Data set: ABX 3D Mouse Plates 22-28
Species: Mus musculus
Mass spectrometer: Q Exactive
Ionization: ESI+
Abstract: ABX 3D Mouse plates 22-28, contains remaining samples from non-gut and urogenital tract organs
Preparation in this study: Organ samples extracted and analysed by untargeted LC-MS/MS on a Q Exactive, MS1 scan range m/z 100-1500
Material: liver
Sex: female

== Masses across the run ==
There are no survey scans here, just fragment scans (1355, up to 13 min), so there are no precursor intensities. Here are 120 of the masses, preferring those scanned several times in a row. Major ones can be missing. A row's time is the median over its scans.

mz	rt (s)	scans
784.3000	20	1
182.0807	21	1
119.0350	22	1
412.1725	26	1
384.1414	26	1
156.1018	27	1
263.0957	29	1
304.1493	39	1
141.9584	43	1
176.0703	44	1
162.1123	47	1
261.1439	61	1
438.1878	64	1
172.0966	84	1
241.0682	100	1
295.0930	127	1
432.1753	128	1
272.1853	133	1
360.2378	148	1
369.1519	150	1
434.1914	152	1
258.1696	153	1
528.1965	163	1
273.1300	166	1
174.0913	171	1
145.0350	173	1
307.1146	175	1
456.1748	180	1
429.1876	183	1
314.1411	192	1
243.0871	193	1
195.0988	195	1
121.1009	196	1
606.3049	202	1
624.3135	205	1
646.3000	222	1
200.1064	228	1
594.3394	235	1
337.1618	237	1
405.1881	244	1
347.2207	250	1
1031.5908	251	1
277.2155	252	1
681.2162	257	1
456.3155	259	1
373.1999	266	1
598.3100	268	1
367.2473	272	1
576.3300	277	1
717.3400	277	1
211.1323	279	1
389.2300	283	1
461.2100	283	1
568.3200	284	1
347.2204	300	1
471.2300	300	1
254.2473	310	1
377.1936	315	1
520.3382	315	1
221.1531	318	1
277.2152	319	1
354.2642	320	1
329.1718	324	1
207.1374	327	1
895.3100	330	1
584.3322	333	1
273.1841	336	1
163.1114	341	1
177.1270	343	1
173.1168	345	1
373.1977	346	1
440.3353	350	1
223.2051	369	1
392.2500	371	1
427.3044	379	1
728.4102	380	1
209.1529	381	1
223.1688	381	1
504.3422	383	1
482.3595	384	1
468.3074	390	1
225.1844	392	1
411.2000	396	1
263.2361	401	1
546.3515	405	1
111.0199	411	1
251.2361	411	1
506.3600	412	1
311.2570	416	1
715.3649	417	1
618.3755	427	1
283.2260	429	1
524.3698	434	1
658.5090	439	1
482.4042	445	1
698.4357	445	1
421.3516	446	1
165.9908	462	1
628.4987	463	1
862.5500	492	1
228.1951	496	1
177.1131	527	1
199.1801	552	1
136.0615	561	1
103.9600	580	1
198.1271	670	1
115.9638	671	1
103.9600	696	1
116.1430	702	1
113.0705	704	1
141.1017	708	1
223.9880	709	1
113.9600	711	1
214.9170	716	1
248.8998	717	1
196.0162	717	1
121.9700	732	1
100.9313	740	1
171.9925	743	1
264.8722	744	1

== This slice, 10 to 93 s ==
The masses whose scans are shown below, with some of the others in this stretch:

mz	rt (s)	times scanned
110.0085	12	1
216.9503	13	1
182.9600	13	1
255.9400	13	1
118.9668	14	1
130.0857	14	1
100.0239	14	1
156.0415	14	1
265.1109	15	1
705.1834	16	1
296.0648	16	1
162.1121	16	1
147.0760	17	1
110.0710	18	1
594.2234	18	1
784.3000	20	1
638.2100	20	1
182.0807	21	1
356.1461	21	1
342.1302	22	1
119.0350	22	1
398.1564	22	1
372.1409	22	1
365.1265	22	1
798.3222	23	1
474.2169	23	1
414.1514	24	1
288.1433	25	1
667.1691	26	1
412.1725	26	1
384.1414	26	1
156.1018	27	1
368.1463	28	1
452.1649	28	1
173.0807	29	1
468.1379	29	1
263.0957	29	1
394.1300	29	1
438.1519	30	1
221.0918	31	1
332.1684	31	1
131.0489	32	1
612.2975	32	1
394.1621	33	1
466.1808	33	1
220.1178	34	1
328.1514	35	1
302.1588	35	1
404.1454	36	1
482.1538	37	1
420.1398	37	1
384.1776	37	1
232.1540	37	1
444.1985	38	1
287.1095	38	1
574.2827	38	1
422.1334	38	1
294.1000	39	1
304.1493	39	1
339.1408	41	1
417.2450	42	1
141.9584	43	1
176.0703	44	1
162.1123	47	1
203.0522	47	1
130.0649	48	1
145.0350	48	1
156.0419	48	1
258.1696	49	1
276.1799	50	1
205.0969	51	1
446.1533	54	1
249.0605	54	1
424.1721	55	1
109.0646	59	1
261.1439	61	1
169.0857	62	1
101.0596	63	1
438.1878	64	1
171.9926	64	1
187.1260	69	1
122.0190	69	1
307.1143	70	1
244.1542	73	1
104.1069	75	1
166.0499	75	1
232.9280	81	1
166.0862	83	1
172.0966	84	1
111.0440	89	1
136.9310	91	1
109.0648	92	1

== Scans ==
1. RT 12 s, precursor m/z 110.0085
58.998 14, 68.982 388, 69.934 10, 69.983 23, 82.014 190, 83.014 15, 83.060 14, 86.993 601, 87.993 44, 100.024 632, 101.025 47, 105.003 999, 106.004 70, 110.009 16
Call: Reads as magnesium adduct ion (MgC3H4NO2+). Estimated probability 0.96.

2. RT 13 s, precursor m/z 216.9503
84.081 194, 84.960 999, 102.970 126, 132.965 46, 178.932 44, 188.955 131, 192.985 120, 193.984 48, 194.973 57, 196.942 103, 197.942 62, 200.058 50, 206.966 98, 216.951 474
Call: Likely inorganic or metal-containing ion. Estimated probability 0.80.

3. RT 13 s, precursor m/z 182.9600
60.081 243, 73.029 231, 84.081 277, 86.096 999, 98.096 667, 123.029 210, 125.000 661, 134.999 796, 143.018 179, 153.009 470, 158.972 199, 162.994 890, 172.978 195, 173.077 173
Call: Likely inorganic or metal-containing ion. This scan alone may not settle the call. Estimated probability 0.72.

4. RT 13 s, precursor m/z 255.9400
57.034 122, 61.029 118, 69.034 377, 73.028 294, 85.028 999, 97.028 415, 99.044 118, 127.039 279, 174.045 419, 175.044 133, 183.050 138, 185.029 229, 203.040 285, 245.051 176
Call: Likely inorganic or metal-containing ion. This scan alone may not settle the call. Estimated probability 0.77.

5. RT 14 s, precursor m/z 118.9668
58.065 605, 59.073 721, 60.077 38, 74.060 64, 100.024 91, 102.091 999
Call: No confident formula. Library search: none.

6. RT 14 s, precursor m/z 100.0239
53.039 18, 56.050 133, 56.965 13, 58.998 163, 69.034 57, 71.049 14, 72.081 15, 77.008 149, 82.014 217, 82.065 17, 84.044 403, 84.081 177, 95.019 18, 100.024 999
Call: Reads as magnesium adduct ion (MgC2H6NO2+). This scan alone may not settle the call. Estimated probability 0.86.

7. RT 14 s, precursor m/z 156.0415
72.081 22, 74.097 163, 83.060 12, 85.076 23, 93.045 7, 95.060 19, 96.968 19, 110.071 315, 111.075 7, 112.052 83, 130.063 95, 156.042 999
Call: Likely inorganic or metal-containing ion. This scan alone may not settle the call. Estimated probability 0.74.

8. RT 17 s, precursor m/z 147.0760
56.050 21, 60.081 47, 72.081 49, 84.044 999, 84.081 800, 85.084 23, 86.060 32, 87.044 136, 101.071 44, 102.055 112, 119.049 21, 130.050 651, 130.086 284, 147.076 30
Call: [M+H]+ of C5H10N2O3, probably Glutamine, NC(=O)CCC(N)C(=O)O. Estimated probability 0.89.
Peak assignments: 60.081 C3H10N+ (C2HNO3 lost) | 72.081 C4H10N+ (CHNO3 lost) | 84.044 C4H6NO+ (CH5NO2 lost) | 87.044 C4H7O2+ (CH4N2O lost) | 101.071 C4H9N2O+ (CH2O2 lost) | 102.055 C4H8NO2+ (CH3NO lost) | 130.050 C5H8NO3+ (NH3 lost) | 147.076 C5H11N2O3+ (precursor)
Candidates for C5H10N2O3 [M+H]+, with the chance of each: Glutamine, NC(=O)CCC(N)C(=O)O, p=89% | something else, p=11%

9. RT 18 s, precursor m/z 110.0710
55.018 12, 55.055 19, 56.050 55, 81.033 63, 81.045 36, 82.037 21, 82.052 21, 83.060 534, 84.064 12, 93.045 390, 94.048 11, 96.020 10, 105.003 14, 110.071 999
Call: Likely formula C5H7N3 ([M+H]+, ion C5H8N3+). Estimated probability 0.90.
Peak assignments: 56.050 C3H6N+ (C2H2N2 lost) | 81.045 C4H5N2+ (CH3N lost) | 83.060 C4H7N2+ (HCN lost) | 93.045 C5H5N2+ (NH3 lost) | 110.071 C5H8N3+ (precursor)
Candidates for C5H7N3 [M+H]+, with the chance of each: 2-(1H-imidazol-5-yl)ethenamine, NC=Cc1cnc[nH]1, p=7% | 3,4-diaminopyridine, N=c1cc[nH]cc1N, p=4% | something else, p=89%

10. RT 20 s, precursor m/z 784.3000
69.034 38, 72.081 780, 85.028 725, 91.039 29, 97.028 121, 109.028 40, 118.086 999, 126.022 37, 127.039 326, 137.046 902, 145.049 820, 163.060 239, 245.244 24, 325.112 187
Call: Best ion formula, uncertain: C36H50NO18+. Estimated probability 0.59.
Peak assignments: 85.028 C4H5O2+ | 97.028 C5H5O2+ | 109.028 C6H5O2+ | 127.039 C6H7O3+ | 145.049 C6H9O4+ | 163.060 C6H11O5+ | 325.112 C12H21O10+

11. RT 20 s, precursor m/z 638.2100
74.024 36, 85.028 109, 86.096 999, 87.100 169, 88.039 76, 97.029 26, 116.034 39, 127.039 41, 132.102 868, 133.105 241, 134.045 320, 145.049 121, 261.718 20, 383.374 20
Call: By mass alone: 145.049 C6H9O4+, 132.102 C6H14NO2+, 88.039 C3H6NO2+, 86.096 C5H12N+, 85.028 C4H5O2+. Possible markers: 86.096 (leucine or isoleucine immonium). Ranked ion formulas (unconfirmed): C20H41NNaO20+ 0.14. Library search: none.

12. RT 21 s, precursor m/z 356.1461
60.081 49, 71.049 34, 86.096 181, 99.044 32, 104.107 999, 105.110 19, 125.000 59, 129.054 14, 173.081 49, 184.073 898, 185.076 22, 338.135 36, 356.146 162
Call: Tentatively the lipid LPC 5:1;O (C13H26NO8P, [M+H]+). Estimated probability 0.90.
Peak assignments: 60.081 C3H10N+ | 86.096 C5H12N+ | 104.107 C5H14NO+ | 125.000 C2H6O4P+ | 173.081 C8H13O4+ (C5H14NO4P lost) | 184.073 C5H15NO4P+ (C8H12O4 lost) | 356.146 C13H27NO8P+ (precursor)

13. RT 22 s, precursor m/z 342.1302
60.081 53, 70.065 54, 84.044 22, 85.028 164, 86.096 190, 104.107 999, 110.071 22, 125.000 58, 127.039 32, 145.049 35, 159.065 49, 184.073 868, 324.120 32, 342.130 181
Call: Likely formula C12H24NO8P ([M+H]+, ion C12H25NO8P+). Estimated probability 0.84. Likely class: Glycerophospholipids.
Peak assignments: 60.081 C3H10N+ | 70.065 C4H8N+ | 85.028 C4H5O2+ | 86.096 C5H12N+ | 104.107 C5H14NO+ | 125.000 C2H6O4P+ | 159.065 C7H11O4+ (C5H14NO4P lost) | 184.073 C5H15NO4P+ (C7H10O4 lost) | 342.130 C12H25NO8P+ (precursor)
Candidates, with the chance of each: CC(=O)OCC(COP(=O)([O-])OCC[N+](C)(C)C)OC(C)=O as [M+H]+, p=48% | CC(=O)OC(C)C(=O)OCCOP(=O)(O)OCC[N+](C)(C)C as [M+H]+, p=6% | something else, p=46%

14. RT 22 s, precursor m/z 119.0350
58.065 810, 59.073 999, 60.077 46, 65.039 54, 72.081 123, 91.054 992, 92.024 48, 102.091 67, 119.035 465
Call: Composition C5H3N4+; not identified further. Another ion of the same compound would help confirm this.

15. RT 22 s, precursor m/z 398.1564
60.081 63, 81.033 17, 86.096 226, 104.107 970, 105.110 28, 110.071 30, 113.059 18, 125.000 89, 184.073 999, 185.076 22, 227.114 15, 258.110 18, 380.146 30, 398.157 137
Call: Tentatively the lipid LPC 7:2;O2 (C15H28NO9P, [M+H]+). Estimated probability 0.52.
Peak assignments: 60.081 C3H10N+ | 86.096 C5H12N+ | 104.107 C5H14NO+ | 125.000 C2H6O4P+ | 184.073 C5H15NO4P+ | 398.157 C15H29NO9P+ (precursor)

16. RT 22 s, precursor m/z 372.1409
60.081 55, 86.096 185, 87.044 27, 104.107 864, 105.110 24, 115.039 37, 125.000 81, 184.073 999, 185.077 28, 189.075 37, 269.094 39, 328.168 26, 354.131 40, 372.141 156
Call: Likely formula C13H26NO9P ([M+H]+, ion C13H27NO9P+). Estimated probability 0.97. Likely class: Glycerophospholipids.
Peak assignments: 60.081 C3H10N+ | 86.096 C5H12N+ | 104.107 C5H14NO+ | 125.000 C2H6O4P+ | 184.073 C5H15NO4P+ (C8H12O5 lost) | 354.131 C13H25NO8P+ (H2O lost) | 372.141 C13H27NO9P+ (precursor)

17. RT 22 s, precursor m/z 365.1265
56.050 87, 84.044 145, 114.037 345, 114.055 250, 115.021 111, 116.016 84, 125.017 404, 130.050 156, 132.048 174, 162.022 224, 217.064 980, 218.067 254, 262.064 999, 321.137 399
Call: Best ion formula, uncertain: C16H21N4O4S+. This scan alone may not settle the call. Estimated probability 0.81.
Peak assignments: 56.050 C3H6N+ | 84.044 C4H6NO+ | 114.037 C5H8NS+ | 114.055 C5H8NO2+ | 115.021 C5H7OS+ | 116.016 C4H6NOS+ | 125.017 C5H5N2S+ | 130.050 C5H8NO3+ | 132.048 C5H10NOS+ | 162.022 C5H8NO3S+ | 217.064 C8H13N2O3S+ (C8H8N2O lost) | 262.064 C12H12N3O2S+ (C4H9NO2 lost) | 321.137 C15H21N4O2S+ (CO2 lost)
Candidates for C16H21N4O4S [M]+, with the chance of each: C[N+](C)(C)C(Cc1cnc(SCc2ccc([N+](=O)[O-])cc2)[nH]1)C(=O)O (in silico), p=14% | something else, p=86%

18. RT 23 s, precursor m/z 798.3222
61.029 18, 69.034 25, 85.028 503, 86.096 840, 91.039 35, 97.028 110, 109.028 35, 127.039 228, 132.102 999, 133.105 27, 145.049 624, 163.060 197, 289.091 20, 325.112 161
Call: Best ion formula, uncertain: C30H56NO23+. Estimated probability 0.72.
Peak assignments: 85.028 C4H5O2+ | 86.096 C5H12N+ | 97.028 C5H5O2+ | 127.039 C6H7O3+ | 132.102 C6H14NO2+ | 145.049 C6H9O4+ | 163.060 C6H11O5+ | 325.112 C12H21O10+

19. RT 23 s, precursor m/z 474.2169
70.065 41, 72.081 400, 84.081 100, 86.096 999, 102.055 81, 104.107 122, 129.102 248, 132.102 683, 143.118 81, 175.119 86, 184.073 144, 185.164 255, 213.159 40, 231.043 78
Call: By mass alone: 143.118 C7H15N2O+, 132.102 C6H14NO2+, 129.102 C6H13N2O+, 104.107 C5H14NO+, 102.055 C4H8NO2+, 86.096 C5H12N+, 84.081 C5H10N+, 72.081 C4H10N+. No confident formula. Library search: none.

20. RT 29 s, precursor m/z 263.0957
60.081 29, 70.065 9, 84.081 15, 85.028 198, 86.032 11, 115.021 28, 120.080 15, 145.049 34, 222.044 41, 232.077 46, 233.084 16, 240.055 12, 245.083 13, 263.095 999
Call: Composition C12H15N4OS+; not identified further.

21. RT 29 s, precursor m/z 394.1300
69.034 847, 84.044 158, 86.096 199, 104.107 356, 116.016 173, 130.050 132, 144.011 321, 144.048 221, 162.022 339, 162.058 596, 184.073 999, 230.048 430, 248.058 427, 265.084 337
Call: By mass alone: 130.050 C5H8NO3+, 104.107 C5H14NO+, 86.096 C5H12N+, 84.044 C4H6NO+, 69.034 C4H5O+. Possible markers: 104.107 (choline), 84.044 (glutamate or glutamine fragment). Ranked ion formulas (unconfirmed): C19H24NO6S+ 0.12. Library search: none.

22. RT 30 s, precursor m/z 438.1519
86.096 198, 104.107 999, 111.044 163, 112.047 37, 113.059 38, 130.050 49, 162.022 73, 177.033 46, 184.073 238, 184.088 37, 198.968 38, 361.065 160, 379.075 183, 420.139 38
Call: By mass alone: 111.044 C6H7O2+, 104.107 C5H14NO+, 86.096 C5H12N+. Possible markers: 104.107 (choline). No confident formula. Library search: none.

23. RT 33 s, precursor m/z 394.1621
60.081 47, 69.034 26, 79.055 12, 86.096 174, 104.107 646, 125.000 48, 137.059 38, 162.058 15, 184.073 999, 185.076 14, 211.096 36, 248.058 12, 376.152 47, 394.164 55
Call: Best ion formula, uncertain: C16H29NO8P+. Another ion of the same compound would help confirm this. Estimated probability 0.72.
Peak assignments: 60.081 C3H10N+ | 86.096 C5H12N+ | 104.107 C5H14NO+ | 125.000 C2H6O4P+ | 184.073 C5H15NO4P+ | 376.152 C16H27NO7P+ (H2O lost) | 394.164 C16H29NO8P+ (precursor)

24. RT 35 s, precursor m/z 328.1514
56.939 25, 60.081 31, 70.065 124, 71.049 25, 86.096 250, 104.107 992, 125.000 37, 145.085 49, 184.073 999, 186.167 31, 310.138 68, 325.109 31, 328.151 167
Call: Tentatively the lipid LPC 4:0 (C12H26NO7P, [M+H]+). Estimated probability 0.62.
Peak assignments: 70.065 C4H8N+ | 86.096 C5H12N+ | 104.107 C5H14NO+ | 145.085 C7H13O3+ (C5H14NO4P lost) | 184.073 C5H15NO4P+ (C7H12O3 lost) | 328.151 C12H27NO7P+ (precursor)

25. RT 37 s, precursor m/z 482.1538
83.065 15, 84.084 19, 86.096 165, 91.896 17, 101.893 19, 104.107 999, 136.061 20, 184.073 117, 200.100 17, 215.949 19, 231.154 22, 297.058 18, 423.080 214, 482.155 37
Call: Neutral losses: C3H9N to 423.080. By mass alone: 104.107 C5H14NO+, 86.096 C5H12N+. Possible markers: 104.107 (choline). No confident formula. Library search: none.

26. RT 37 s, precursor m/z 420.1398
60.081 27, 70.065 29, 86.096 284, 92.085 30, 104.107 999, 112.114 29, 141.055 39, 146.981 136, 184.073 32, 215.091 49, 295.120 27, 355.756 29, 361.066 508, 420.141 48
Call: Neutral losses: C3H9N to 361.066. By mass alone: 104.107 C5H14NO+, 86.096 C5H12N+. Possible markers: 104.107 (choline). Ranked ion formulas (unconfirmed): C19H22N3O8+ 0.22. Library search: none.

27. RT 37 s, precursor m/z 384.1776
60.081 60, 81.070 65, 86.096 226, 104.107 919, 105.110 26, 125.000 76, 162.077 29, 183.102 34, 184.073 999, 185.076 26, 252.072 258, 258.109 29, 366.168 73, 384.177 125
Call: Tentatively the lipid LPC 7:1;O (C15H30NO8P, [M+H]+). Estimated probability 0.84.
Peak assignments: 60.081 C3H10N+ | 81.070 C6H9+ | 86.096 C5H12N+ | 104.107 C5H14NO+ | 125.000 C2H6O4P+ | 184.073 C5H15NO4P+ | 366.168 C15H29NO7P+ (H2O lost) | 384.177 C15H31NO8P+ (precursor)

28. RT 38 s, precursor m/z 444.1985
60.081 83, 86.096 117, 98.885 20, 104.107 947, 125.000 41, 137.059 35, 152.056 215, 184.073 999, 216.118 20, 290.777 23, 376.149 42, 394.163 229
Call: Tentatively the lipid LPC 9:1;O3 (C17H34NO10P, [M+H]+). Another ion of the same compound would help confirm this. Estimated probability 0.74.
Peak assignments: 60.081 C3H10N+ | 86.096 C5H12N+ | 104.107 C5H14NO+ | 125.000 C2H6O4P+ | 184.073 C5H15NO4P+ | 394.163 C16H29NO8P+

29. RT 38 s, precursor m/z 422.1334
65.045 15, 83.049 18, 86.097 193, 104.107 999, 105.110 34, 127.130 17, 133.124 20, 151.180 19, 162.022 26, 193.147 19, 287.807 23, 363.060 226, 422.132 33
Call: Appears at about the same time as scan 27, and together they fit one molecule, C15H30NO8P, as [M+H]+ there and [M+K]+ here. Without that clue: Neutral losses: C3H9N to 363.060. By mass alone: 104.107 C5H14NO+, 86.097 C5H12N+. Possible markers: 104.107 (choline), 86.097 (leucine or isoleucine immonium). Ranked ion formulas (unconfirmed): C22H20N3O6+ 0.51. Top candidate: [M+H]+ of C22H19N3O6. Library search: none.

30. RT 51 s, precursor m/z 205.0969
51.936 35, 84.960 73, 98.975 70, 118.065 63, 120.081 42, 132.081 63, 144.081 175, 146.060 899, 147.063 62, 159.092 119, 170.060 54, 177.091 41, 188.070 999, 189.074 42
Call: [M+H]+, C11H12N2O2, OC(=O)C(N)Cc1c[nH]c2ccccc12, Tryptophan [level 2] The spectrum does not separate it from O=C(O)CNCc1c[nH]c2ccccc12. Compound class: Organoheterocyclic compounds / Indoles and derivatives.
Peak assignments: 118.065 C8H8N+ (C3H5NO2 lost) | 132.081 C9H10N+ (C2H3NO2 lost) | 144.081 C10H10N+ (CH3NO2 lost) | 146.060 C9H8NO+ (C2H5NO lost) | 159.092 C10H11N2+ (CH2O2 lost) | 170.060 C11H8NO+ (H2O + NH3 lost) | 188.070 C11H10NO2+ (NH3 lost)

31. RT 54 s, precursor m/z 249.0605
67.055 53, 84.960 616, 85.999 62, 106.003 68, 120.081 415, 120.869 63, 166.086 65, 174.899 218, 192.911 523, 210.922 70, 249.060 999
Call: Appears at about the same time as scan 30, and the two masses fit one molecule, C11H12N2O2, as [M+H]+ there and [M+2Na-H]+ here. Going by this scan only: No confident formula. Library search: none.

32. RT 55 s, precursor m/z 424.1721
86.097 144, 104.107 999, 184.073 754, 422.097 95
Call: Best ion formula, uncertain: C17H31NO9P+. Estimated probability 0.74. Likely class: Glycerophospholipids.
Peak assignments: 86.097 C5H12N+ | 104.107 C5H14NO+ | 184.073 C5H15NO4P+

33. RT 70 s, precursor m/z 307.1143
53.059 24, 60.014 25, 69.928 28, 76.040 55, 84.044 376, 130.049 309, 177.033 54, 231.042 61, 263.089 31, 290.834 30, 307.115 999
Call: Best ion formula, uncertain: C14H20NaO6+. Another ion of the same compound would help confirm this.

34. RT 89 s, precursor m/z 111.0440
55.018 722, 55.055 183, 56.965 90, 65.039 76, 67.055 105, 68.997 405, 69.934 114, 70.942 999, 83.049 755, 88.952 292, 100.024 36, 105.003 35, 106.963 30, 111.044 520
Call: Composition C6H7O2+; not identified further. Estimated probability 0.99.
Peak assignments: 55.018 C3H3O+ (C3H4O lost) | 55.055 C4H7+ (C2O2 lost) | 65.039 C5H5+ (CH2O2 lost) | 67.055 C5H7+ (CO2 lost) | 68.997 C3HO2+ (C3H6 lost) | 83.049 C5H7O+ (CO lost) | 111.044 C6H7O2+ (precursor)

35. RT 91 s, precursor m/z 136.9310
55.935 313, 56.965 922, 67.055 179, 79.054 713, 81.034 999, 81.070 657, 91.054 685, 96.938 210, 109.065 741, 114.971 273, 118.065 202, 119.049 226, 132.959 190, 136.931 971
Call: Neutral losses: HPO3 to 56.965. No confident formula. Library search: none.

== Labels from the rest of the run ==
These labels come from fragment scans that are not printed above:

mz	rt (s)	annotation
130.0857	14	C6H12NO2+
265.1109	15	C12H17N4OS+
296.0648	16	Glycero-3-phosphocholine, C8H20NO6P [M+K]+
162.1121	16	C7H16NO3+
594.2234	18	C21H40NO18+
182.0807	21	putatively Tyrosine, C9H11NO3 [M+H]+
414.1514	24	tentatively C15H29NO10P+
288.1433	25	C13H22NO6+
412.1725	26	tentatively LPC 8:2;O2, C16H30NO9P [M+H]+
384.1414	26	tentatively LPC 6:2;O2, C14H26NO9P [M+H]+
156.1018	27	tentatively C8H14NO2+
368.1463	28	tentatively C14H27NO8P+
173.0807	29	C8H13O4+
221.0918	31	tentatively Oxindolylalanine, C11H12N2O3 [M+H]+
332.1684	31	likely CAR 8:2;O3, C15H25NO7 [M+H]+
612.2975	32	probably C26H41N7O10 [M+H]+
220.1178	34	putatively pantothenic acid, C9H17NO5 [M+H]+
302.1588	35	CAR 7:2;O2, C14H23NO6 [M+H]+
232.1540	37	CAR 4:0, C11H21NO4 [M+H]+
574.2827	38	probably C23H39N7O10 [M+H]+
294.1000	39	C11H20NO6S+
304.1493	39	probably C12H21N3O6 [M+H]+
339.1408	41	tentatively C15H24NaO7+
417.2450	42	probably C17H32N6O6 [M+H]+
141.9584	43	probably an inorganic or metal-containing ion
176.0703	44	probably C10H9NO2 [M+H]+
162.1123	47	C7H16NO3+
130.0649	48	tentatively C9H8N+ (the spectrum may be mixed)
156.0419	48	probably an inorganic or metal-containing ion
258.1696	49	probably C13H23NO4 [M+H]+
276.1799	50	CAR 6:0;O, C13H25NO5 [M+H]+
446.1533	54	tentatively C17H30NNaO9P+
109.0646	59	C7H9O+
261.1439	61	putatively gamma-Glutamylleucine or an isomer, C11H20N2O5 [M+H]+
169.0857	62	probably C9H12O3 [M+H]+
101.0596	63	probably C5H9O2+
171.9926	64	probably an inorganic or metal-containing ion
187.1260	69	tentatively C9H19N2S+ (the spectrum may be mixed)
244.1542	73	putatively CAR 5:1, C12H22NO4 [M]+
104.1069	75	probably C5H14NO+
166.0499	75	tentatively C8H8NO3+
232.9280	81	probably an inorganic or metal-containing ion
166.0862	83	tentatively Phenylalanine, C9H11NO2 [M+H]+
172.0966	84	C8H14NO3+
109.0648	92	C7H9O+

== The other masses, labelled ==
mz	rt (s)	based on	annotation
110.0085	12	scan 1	probably a magnesium adduct ion
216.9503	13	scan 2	probably an inorganic or metal-containing ion
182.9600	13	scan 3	probably an inorganic or metal-containing ion
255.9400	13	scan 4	probably an inorganic or metal-containing ion
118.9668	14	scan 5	not assigned
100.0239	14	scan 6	probably a magnesium adduct ion
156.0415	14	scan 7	probably an inorganic or metal-containing ion
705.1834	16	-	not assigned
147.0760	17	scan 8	likely Glutamine, C5H10N2O3 [M+H]+
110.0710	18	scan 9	probably C5H7N3 [M+H]+
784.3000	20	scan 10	tentatively C36H50NO18+
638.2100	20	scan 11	not assigned
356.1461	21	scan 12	tentatively LPC 5:1;O, C13H26NO8P [M+H]+
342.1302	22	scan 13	probably C12H24NO8P [M+H]+
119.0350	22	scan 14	probably C5H3N4+
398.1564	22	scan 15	tentatively LPC 7:2;O2, C15H28NO9P [M+H]+
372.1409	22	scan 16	probably C13H26NO9P [M+H]+
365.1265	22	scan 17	tentatively C16H21N4O4S+
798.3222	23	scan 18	tentatively C30H56NO23+
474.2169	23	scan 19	not assigned
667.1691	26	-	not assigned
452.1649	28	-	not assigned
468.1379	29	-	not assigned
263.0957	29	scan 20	probably C12H15N4OS+
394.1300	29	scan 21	not assigned
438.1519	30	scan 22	not assigned
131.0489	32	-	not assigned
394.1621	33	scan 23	tentatively C16H29NO8P+
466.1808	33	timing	probably [M+Na]+ of the molecule that gives 444.1985 (tentatively LPC 9:1;O3)
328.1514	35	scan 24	tentatively LPC 4:0, C12H26NO7P [M+H]+
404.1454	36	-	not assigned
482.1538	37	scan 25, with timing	probably [M+K]+ of the molecule that gives 444.1985 (tentatively LPC 9:1;O3)
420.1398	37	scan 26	not assigned
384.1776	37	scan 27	tentatively LPC 7:1;O, C15H30NO8P [M+H]+
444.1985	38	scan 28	tentatively LPC 9:1;O3, C17H34NO10P [M+H]+
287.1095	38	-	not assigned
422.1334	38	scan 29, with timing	probably [M+K]+ of the molecule that gives 384.1776 (tentatively LPC 7:1;O)
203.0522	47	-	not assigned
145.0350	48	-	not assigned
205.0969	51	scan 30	putatively Tryptophan or an isomer, C11H12N2O2 [M+H]+
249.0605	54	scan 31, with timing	probably [M+2Na-H]+ of the molecule that gives 205.0969 (putatively Tryptophan or an isomer)
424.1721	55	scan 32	tentatively C17H31NO9P+
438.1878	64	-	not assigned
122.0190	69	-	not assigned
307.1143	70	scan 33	tentatively C14H20NaO6+
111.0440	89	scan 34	C6H7O2+
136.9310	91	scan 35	not assigned

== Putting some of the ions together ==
- At 37 s, 2 masses probably come from one molecule, tentatively LPC 7:1;O (C15H30NO8P): 384.1776 [M+H]+ and 422.1334 [M+K]+.
- At 38 s, 3 masses probably come from one molecule, tentatively LPC 9:1;O3 (C17H34NO10P): 444.1985 [M+H]+, 466.1808 [M+Na]+ and 482.1538 [M+K]+.
- At 51 s, 2 masses probably come from one molecule, putatively Tryptophan or an isomer (C11H12N2O2): 205.0969 [M+H]+ and 249.0605 [M+2Na-H]+.